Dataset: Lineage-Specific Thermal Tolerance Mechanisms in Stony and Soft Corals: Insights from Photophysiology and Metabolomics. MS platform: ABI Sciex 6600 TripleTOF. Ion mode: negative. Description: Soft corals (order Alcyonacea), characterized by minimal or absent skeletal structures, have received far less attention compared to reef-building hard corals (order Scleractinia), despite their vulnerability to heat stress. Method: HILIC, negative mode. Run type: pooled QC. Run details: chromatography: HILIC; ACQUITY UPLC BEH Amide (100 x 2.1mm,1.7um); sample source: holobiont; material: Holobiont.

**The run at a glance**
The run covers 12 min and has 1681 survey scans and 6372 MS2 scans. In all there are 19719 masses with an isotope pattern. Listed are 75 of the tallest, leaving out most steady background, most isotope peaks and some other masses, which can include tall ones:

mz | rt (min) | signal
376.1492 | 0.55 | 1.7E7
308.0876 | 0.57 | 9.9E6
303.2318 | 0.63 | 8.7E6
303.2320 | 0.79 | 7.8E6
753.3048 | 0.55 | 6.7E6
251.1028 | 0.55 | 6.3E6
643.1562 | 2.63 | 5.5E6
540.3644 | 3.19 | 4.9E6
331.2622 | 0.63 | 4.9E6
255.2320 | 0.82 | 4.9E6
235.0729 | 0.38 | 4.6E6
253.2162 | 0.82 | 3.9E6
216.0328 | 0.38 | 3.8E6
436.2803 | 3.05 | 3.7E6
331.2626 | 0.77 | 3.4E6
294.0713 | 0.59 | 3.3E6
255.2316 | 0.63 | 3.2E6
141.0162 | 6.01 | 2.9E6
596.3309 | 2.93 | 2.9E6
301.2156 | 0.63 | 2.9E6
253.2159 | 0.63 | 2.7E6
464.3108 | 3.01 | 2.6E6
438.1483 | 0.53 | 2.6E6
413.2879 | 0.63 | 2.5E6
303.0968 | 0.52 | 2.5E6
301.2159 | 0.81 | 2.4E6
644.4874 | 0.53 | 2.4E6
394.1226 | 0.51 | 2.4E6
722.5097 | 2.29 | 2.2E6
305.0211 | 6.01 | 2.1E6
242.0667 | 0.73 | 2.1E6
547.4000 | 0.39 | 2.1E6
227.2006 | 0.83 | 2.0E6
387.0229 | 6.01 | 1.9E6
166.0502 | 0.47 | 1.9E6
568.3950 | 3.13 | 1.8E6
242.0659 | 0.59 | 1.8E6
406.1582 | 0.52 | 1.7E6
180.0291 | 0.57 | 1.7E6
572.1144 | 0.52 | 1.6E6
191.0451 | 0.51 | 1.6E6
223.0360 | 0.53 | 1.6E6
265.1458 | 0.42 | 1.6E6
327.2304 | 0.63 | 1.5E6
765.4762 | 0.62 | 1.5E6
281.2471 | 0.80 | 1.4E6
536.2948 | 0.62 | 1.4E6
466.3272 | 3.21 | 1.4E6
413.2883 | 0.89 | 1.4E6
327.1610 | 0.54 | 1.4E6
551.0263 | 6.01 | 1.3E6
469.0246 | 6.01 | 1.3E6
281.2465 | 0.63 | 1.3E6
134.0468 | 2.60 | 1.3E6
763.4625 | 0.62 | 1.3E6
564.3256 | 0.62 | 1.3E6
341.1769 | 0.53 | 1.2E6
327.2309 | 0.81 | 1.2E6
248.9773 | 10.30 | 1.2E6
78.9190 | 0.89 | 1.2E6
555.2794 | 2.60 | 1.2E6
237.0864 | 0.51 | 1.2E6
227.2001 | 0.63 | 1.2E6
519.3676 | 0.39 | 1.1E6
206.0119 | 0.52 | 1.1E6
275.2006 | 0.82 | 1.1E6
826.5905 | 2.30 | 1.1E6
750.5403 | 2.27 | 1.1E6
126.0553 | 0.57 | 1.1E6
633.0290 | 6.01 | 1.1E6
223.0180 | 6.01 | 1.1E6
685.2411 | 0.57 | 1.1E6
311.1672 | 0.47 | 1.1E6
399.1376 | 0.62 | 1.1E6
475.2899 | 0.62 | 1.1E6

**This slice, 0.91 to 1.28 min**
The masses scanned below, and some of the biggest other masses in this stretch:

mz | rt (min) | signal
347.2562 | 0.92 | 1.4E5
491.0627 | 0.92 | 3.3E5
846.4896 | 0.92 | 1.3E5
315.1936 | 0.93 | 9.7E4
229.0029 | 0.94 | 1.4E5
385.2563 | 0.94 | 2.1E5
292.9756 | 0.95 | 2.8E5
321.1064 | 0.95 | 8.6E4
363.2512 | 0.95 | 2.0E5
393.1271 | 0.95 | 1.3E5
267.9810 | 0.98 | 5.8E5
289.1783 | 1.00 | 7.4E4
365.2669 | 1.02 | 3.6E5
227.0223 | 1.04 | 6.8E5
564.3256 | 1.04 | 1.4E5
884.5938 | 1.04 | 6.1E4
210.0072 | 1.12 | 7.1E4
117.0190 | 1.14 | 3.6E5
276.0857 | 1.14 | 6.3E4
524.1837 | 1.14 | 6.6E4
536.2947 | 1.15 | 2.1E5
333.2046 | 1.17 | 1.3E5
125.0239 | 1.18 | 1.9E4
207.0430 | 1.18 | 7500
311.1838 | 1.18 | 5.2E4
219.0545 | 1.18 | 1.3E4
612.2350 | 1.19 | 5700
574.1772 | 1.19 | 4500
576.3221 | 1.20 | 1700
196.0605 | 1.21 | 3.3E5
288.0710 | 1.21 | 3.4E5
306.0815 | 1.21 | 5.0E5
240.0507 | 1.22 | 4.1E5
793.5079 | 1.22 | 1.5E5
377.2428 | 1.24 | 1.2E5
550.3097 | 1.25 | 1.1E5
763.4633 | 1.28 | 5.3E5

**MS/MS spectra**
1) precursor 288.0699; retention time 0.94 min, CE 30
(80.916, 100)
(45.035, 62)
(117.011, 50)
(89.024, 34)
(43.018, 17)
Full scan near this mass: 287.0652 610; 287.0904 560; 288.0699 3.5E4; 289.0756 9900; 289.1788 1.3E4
Tentative composition C11H14NO8-. This ion alone may not settle the call. Much of the strong signal is not assigned to this ion.

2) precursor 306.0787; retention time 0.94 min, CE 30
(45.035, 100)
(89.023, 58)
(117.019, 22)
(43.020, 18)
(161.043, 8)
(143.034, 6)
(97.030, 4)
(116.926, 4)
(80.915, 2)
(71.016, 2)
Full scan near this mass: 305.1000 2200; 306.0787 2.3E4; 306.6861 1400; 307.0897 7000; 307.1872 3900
Tentative composition C11H16NO9-.
Annotated peaks: 143.034 C6H7O4- | 117.019 C4H5O4- | 97.030 C5H5O2- | 89.023 C3H5O3- | 45.035 C2H5O- | 43.020 C2H3O-

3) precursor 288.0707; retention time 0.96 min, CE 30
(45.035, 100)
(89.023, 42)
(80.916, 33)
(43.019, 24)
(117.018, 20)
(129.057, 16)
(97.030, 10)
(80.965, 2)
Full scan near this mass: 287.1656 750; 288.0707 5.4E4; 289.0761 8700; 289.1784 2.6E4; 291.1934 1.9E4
By mass alone: 89.023 C3H5O3-, 45.035 C2H5O-, 43.019 C2H3O-.

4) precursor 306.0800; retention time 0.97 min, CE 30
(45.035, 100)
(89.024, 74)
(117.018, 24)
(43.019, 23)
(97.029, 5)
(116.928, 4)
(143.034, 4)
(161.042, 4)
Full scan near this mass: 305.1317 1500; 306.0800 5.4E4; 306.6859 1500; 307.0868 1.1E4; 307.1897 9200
Tentative composition C11H16NO9-.
Annotated peaks: 143.034 C6H7O4- | 117.018 C4H5O4- | 97.029 C5H5O2- | 89.024 C3H5O3- | 45.035 C2H5O- | 43.019 C2H3O-

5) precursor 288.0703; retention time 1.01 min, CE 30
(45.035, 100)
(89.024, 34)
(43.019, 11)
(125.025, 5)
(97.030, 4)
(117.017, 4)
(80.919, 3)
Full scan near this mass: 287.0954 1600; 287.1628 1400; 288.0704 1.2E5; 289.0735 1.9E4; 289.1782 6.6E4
Tentative composition C11H14NO8-.
Annotated peaks: 125.025 C6H5O3- | 97.030 C5H5O2- | 89.024 C3H5O3- | 45.035 C2H5O- | 43.019 C2H3O-

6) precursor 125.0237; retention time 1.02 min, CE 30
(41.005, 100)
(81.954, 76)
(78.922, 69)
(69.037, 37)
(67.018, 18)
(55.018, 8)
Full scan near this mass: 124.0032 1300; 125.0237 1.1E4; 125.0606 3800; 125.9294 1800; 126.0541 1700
C6H5O3-; most likely C6H6O3 as [M-H]-. No structure assigned. Much of the strong signal is not assigned to this ion.

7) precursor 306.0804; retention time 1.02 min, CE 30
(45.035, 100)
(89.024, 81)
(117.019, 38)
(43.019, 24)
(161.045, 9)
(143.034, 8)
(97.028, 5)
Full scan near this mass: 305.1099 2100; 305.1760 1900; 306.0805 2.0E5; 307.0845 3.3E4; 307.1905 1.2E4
Tentative composition C11H16NO9-.
Annotated peaks: 161.045 C6H9O5- | 143.034 C6H7O4- | 117.019 C4H5O4- | 97.028 C5H5O2- | 89.024 C3H5O3- | 45.035 C2H5O- | 43.019 C2H3O-

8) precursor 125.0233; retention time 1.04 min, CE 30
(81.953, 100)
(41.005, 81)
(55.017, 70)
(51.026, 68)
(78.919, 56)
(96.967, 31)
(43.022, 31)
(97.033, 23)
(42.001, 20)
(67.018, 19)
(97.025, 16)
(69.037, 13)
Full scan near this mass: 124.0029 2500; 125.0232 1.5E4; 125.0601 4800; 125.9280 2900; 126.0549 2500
Ion formula C6H5O3-; adduct and structure open. A better scan would help confirm this. Much of the strong signal is not assigned to this ion.

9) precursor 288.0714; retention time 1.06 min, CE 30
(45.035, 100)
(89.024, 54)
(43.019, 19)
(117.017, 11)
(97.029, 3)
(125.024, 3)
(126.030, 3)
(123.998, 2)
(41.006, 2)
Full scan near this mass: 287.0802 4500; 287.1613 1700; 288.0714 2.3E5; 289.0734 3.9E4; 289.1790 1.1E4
Tentative composition C11H14NO8-.
Annotated peaks: 89.024 C3H5O3- | 45.035 C2H5O- | 43.019 C2H3O-

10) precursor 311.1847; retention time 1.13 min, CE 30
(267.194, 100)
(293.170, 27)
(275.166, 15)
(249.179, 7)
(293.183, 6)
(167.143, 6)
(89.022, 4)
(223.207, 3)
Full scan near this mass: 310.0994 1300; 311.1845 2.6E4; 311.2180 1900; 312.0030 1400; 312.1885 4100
Tentative composition C17H27O5-. This ion alone may not settle the call.
Annotated peaks: 275.166 C17H23O3- loss of 2 H2O | 267.194 C16H27O3- loss of CO2 | 167.143 C11H19O-

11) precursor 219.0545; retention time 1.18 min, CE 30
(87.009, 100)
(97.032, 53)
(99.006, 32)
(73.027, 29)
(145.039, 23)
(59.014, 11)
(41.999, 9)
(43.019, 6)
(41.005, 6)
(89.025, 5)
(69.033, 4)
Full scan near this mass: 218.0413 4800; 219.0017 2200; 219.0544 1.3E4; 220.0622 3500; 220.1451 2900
By mass alone: 87.009 C3H3O3-, 59.014 C2H3O2-, 43.019 C2H3O-.

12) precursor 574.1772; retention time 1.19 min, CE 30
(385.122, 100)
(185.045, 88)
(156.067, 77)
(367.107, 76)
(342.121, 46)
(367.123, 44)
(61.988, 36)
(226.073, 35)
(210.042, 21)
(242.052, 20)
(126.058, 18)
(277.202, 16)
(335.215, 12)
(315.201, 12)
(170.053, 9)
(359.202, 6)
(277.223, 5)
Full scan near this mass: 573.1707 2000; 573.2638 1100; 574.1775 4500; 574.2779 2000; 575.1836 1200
No confident match or formula.

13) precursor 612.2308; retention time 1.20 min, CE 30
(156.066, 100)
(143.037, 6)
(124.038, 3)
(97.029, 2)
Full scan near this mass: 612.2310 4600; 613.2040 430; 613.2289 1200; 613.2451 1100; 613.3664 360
Ranked ion formulas (unconfirmed): C28H38NO14- 0.30.

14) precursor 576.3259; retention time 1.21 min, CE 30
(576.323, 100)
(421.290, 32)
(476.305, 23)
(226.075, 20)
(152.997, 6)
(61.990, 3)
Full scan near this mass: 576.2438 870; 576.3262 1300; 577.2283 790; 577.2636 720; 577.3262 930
Unassigned. The spectrum may be mixed.

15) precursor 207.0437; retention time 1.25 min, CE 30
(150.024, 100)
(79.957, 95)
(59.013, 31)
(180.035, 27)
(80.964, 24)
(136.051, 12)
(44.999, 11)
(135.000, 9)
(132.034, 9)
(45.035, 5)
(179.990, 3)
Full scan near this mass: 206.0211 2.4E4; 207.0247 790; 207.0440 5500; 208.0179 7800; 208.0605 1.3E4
C6H11N2O4S-; most likely C6H12N2O4S as [M-H]-. No structure assigned.
Annotated peaks: 180.035 C5H10NO4S- loss of HCN | 150.024 C4H8NO3S- loss of C2H3NO | 80.964 HO3S- | 59.013 C2H3O2- | 45.035 C2H5O- | 44.999 CHO2-

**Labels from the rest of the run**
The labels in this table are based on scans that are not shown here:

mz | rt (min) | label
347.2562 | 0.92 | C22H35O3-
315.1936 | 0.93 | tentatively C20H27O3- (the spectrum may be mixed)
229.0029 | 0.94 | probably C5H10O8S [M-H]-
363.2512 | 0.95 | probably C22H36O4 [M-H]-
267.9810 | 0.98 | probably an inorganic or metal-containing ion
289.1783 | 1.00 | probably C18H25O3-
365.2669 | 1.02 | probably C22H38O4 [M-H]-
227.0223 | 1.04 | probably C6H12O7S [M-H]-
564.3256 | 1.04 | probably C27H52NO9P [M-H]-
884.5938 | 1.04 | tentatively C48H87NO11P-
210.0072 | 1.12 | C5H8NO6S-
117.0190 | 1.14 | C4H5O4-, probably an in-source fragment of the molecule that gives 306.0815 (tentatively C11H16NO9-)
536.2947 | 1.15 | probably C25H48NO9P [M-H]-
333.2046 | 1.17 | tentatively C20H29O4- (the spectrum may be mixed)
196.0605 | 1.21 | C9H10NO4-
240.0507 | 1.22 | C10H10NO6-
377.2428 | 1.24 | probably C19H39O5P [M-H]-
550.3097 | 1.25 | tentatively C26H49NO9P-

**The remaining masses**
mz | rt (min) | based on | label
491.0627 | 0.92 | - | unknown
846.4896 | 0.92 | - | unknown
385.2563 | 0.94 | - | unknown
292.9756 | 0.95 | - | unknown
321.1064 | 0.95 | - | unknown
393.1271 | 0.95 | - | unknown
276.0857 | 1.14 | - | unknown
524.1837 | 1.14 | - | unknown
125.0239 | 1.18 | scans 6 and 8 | probably C6H6O3 [M-H]- (the spectrum may be mixed)
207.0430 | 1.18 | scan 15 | probably C6H12N2O4S [M-H]-
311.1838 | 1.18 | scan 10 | tentatively C17H27O5-
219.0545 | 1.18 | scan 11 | unknown
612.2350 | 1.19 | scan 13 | unknown
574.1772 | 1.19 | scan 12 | unknown
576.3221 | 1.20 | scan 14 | unknown
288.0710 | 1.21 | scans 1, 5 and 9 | tentatively C11H14NO8- (the spectrum may be mixed)
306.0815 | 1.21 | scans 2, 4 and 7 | tentatively C11H16NO9-
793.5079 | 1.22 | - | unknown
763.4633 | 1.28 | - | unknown